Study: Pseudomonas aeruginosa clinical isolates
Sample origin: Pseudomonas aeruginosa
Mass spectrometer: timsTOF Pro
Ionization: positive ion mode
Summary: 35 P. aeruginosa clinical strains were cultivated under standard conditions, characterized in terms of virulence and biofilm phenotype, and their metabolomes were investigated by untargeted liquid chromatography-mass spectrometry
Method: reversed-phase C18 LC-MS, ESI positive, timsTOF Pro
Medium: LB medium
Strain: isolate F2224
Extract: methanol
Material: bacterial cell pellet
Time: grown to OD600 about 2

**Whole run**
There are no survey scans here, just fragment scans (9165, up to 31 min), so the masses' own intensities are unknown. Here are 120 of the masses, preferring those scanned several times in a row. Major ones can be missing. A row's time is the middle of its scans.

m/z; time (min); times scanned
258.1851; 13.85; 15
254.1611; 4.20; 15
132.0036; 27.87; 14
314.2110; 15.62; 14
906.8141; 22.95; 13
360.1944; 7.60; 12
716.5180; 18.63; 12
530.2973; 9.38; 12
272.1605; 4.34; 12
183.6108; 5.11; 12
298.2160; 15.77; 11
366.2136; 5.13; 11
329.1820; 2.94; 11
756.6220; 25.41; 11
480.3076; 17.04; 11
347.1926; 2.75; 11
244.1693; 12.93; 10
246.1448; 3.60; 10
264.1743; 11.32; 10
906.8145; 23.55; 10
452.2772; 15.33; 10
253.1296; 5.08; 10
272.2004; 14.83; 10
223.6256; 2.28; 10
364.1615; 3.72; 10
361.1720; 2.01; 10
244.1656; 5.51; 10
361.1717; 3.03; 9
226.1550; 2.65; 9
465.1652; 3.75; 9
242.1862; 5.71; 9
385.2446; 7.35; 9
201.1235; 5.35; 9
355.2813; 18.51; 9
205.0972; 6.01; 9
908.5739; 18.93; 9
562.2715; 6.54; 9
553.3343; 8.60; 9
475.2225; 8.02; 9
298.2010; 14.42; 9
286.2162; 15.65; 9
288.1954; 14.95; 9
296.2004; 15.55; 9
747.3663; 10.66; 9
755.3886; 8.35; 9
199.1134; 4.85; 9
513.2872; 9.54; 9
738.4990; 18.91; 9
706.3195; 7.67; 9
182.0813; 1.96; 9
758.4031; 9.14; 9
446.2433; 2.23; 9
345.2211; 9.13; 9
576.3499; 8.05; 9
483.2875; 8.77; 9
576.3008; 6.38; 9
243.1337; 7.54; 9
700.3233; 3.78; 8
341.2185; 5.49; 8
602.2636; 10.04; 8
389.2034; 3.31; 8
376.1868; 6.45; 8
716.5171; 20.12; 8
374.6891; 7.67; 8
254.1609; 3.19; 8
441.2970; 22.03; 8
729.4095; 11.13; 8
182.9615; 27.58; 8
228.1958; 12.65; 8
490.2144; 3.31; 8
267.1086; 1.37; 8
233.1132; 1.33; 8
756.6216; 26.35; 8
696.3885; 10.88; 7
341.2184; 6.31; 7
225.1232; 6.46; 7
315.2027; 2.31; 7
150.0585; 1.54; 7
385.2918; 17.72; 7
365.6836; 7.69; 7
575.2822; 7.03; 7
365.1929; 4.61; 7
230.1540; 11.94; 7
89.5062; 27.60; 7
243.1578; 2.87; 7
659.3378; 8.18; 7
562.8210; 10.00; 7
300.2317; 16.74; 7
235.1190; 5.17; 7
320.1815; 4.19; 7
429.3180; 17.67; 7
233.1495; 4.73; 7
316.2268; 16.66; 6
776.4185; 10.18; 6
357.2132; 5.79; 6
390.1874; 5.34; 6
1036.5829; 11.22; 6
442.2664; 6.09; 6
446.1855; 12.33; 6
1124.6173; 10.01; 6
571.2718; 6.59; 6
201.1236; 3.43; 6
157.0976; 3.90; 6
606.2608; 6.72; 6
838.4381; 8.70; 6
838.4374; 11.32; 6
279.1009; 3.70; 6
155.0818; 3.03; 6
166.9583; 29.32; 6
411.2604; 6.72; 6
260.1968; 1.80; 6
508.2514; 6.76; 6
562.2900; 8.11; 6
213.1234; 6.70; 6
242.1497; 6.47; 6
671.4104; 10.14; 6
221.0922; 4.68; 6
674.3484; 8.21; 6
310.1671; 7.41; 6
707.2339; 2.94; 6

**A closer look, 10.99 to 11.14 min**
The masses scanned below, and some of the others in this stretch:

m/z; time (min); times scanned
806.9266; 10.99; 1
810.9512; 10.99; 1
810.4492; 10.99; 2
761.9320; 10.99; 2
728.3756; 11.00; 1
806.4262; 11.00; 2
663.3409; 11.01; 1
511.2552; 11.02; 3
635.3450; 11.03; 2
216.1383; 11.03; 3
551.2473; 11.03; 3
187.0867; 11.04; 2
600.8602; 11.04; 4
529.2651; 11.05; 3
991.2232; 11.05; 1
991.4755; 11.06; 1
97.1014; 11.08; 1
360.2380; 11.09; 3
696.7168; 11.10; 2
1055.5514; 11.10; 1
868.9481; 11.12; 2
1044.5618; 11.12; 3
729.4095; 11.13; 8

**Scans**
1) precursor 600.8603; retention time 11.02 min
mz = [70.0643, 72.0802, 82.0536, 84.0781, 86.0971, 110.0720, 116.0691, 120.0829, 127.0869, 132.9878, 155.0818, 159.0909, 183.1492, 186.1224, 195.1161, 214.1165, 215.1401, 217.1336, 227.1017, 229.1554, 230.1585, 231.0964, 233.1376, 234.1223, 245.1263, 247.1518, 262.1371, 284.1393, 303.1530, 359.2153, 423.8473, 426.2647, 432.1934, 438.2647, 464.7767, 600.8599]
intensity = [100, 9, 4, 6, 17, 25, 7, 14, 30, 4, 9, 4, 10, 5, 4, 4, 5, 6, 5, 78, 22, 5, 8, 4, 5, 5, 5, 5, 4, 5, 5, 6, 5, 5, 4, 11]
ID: Low-mass fragments fit 155.0818 C7H11N2O2+, 127.0869 C6H11N2O+, 86.0971 C5H12N+, 72.0802 C4H10N+. Possible markers: 86.0971 (leucine or isoleucine immonium).

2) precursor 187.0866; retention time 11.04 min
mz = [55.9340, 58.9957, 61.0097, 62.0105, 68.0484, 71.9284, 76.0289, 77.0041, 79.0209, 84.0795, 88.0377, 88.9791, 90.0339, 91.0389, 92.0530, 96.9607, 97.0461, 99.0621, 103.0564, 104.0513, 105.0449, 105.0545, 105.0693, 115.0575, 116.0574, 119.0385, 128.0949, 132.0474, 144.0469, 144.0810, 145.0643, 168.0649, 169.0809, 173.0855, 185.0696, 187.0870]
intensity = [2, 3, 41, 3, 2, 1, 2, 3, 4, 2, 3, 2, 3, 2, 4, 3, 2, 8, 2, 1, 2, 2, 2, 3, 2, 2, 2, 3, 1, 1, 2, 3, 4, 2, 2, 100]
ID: Best ion formula, uncertain: C11H11N2O+. A better scan would help confirm this.

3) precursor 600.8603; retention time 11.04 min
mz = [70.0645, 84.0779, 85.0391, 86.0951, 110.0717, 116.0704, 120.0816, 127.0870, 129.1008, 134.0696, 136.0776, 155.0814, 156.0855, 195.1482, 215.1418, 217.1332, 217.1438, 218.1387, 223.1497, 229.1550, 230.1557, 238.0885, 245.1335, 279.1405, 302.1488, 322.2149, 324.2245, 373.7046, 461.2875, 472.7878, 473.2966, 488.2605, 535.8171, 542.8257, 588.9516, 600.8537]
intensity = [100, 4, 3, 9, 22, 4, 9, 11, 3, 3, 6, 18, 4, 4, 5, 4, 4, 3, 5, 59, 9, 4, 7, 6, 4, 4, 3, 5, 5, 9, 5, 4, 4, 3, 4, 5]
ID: Low-mass fragments fit 127.0870 C6H11N2O+, 120.0816 C8H10N+, 70.0645 C4H8N+. Possible markers: 70.0645 (proline immonium).

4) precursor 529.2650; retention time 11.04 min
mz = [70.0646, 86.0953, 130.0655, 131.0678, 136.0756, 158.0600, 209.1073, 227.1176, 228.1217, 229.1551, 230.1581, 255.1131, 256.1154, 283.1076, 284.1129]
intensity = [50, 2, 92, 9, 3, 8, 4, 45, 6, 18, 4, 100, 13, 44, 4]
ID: Best ion formula, uncertain: C27H37N4O7+. This ion alone may not settle the call.
Peak formulas, by exact mass:
70.0646 C4H8N+
130.0655 C9H8N+
158.0600 C10H8NO+
209.1073 C14H13N2+
227.1176 C14H15N2O+
229.1551 C11H21N2O3+
255.1131 C15H15N2O2+
283.1076 C16H15N2O3+

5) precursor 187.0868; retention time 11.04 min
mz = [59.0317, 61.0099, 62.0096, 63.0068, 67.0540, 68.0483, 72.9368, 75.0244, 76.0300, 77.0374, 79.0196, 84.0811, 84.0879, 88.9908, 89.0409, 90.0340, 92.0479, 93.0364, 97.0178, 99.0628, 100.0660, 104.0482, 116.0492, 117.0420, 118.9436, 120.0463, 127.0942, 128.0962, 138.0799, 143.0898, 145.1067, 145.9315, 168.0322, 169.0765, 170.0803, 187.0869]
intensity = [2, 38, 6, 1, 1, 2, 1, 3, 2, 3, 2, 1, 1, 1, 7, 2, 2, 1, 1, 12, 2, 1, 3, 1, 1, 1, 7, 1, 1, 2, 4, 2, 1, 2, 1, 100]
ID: Best ion formula, uncertain: C11H11N2O+.

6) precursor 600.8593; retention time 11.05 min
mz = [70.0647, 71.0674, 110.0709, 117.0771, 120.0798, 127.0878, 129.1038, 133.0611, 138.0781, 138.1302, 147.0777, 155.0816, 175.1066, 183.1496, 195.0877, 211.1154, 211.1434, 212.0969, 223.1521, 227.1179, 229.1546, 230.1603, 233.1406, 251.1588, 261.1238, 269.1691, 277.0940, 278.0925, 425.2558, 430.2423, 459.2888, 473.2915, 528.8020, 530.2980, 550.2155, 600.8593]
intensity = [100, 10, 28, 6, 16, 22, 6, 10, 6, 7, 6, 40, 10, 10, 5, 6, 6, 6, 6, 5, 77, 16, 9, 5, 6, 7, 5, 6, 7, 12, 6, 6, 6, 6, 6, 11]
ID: Low-mass fragments fit 110.0709 C5H8N3+, 70.0647 C4H8N+. Possible markers: 110.0709 (histidine immonium), 70.0647 (proline immonium).

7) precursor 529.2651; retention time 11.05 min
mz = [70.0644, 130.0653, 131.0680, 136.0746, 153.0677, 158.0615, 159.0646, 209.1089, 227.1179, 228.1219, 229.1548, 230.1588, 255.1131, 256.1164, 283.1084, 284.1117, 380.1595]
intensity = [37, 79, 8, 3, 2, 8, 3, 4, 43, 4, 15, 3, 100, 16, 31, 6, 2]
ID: Best ion formula, uncertain: C27H37N4O7+. This ion alone may not settle the call.
Peak formulas, by exact mass:
70.0644 C4H8N+
130.0653 C9H8N+
227.1179 C14H15N2O+
229.1548 C11H21N2O3+
255.1131 C15H15N2O2+
283.1084 C16H15N2O3+

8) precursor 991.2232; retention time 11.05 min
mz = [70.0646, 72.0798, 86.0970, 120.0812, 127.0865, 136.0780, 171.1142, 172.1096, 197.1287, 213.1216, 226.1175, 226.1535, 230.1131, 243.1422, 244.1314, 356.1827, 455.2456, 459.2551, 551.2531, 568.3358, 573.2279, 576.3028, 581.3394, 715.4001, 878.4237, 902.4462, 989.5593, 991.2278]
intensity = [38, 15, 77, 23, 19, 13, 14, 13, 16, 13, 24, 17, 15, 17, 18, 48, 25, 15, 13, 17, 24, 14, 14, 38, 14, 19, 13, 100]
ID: Low-mass fragments fit 120.0812 C8H10N+, 86.0970 C5H12N+, 70.0646 C4H8N+. Possible markers: 120.0812 (phenylalanine immonium), 86.0970 (leucine or isoleucine immonium), 70.0646 (proline immonium).

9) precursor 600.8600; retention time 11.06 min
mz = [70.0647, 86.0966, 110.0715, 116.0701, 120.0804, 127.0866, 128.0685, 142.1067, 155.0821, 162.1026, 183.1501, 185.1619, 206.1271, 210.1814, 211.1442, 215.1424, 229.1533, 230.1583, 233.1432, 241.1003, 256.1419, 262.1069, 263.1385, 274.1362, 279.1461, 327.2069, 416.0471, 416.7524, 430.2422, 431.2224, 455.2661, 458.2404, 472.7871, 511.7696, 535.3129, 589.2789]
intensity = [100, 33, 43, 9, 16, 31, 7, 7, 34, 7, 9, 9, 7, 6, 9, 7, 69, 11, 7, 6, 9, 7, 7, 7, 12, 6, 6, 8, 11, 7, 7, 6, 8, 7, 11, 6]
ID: Low-mass fragments fit 162.1026 C9H12N3+, 120.0804 C8H10N+, 116.0701 C5H10NO2+, 110.0715 C5H8N3+, 86.0966 C5H12N+, 70.0647 C4H8N+. Possible markers: 120.0804 (phenylalanine immonium), 110.0715 (histidine immonium), 86.0966 (leucine or isoleucine immonium).

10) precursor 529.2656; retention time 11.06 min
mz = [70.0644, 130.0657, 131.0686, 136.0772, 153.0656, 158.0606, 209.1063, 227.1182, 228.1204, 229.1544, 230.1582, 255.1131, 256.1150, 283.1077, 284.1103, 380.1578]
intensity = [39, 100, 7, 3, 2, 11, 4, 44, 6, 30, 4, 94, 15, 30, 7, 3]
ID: Best ion formula, uncertain: C27H37N4O7+. This ion alone may not settle the call.
Peak formulas, by exact mass:
70.0644 C4H8N+
130.0657 C9H8N+
158.0606 C10H8NO+
227.1182 C14H15N2O+
229.1544 C11H21N2O3+
255.1131 C15H15N2O2+
283.1077 C16H15N2O3+

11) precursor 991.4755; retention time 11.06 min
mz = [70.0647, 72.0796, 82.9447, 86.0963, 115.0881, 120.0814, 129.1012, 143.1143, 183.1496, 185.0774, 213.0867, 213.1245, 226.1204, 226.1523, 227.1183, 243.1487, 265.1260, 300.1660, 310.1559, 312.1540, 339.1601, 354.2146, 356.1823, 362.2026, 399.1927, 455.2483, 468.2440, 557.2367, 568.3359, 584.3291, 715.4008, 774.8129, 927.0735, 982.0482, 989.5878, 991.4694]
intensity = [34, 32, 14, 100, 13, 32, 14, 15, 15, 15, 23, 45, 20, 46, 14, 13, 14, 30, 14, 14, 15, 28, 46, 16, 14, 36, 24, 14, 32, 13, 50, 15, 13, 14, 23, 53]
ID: Low-mass fragments fit 120.0814 C8H10N+, 86.0963 C5H12N+, 70.0647 C4H8N+. Possible markers: 120.0814 (phenylalanine immonium), 86.0963 (leucine or isoleucine immonium), 70.0647 (proline immonium).

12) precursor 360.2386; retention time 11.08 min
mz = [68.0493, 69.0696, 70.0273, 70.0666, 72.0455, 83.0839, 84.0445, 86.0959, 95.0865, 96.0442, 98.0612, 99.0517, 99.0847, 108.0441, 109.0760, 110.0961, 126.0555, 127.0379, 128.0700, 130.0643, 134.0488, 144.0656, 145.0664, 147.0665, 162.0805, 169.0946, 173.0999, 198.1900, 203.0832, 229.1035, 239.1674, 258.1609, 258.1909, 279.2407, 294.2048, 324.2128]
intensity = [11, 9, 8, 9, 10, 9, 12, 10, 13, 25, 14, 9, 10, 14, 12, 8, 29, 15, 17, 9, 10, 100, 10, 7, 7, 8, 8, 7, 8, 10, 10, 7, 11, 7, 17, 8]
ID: Best ion formula, uncertain: C18H34NO6+.
Peak formulas, by exact mass:
68.0493 C4H6N+
69.0696 C5H9+
72.0455 C3H6NO+
84.0445 C4H6NO+
86.0959 C5H12N+
95.0865 C7H11+
96.0442 C5H6NO+
98.0612 C5H8NO+
108.0441 C6H6NO+
110.0961 C7H12N+
126.0555 C6H8NO2+
128.0700 C6H10NO2+
144.0656 C6H10NO3+

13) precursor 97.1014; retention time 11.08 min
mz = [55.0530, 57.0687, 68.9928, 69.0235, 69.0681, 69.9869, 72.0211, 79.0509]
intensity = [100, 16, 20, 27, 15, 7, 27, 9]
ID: Best ion formula, uncertain: C7H13+.

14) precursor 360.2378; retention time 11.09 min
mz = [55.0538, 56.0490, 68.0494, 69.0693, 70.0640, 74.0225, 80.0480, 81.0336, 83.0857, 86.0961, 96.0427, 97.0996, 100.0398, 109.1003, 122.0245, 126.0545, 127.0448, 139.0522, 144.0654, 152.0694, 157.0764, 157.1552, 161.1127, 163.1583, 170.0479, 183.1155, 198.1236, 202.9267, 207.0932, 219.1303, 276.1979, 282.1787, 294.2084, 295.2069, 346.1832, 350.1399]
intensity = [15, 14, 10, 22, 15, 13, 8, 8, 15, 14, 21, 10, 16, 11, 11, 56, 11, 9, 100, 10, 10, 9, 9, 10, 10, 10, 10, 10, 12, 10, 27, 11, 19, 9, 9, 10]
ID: Likely formula C18H33NO6 ([M+H]+, ion C18H34NO6+).
Peak formulas, by exact mass:
55.0538 C4H7+
56.0490 C3H6N+
68.0494 C4H6N+
69.0693 C5H9+
81.0336 C5H5O+
83.0857 C6H11+
86.0961 C5H12N+
100.0398 C4H6NO2+
122.0245 C6H4NO2+
126.0545 C6H8NO2+
144.0654 C6H10NO3+

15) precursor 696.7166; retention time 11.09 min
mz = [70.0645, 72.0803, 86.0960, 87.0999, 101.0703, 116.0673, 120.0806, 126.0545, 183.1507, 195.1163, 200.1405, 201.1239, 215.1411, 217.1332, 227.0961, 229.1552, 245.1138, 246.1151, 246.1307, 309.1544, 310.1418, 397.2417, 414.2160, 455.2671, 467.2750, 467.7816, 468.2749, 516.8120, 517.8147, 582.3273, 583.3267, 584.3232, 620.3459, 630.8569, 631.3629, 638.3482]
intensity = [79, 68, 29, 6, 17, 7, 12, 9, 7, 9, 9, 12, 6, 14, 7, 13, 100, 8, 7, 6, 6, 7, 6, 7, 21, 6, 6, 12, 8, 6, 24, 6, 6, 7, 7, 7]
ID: Low-mass fragments fit 120.0806 C8H10N+, 101.0703 C4H9N2O+, 86.0960 C5H12N+, 72.0803 C4H10N+, 70.0645 C4H8N+. Possible markers: 86.0960 (leucine or isoleucine immonium), 70.0645 (proline immonium).

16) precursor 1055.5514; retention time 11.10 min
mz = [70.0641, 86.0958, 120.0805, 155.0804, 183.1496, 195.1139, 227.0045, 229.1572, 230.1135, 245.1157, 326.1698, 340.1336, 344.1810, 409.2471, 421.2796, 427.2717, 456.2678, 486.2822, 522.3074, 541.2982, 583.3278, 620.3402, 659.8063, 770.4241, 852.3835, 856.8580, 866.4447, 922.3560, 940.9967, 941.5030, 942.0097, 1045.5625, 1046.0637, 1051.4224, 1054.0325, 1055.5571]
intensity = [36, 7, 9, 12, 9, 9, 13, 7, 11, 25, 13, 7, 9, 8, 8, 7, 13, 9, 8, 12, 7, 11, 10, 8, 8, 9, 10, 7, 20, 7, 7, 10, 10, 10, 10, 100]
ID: Low-mass fragments fit 120.0805 C8H10N+, 86.0958 C5H12N+. Possible markers: 120.0805 (phenylalanine immonium), 86.0958 (leucine or isoleucine immonium).

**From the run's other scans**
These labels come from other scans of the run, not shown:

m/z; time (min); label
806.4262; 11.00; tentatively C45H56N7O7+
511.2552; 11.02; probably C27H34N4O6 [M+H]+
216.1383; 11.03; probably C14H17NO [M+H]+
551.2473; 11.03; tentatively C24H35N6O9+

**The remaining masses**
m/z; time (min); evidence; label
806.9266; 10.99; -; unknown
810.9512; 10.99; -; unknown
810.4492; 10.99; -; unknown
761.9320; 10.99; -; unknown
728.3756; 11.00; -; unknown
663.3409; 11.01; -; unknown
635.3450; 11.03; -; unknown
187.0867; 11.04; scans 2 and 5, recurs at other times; tentatively C11H11N2O+ (perhaps background, or a peak's tail)
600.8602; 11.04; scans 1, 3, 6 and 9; unknown
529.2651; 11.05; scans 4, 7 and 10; tentatively C27H37N4O7+
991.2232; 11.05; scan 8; unknown
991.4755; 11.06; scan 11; unknown
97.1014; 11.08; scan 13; tentatively C7H13+
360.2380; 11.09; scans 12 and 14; probably C18H33NO6 [M+H]+
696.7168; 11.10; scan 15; unknown
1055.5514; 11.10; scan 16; unknown
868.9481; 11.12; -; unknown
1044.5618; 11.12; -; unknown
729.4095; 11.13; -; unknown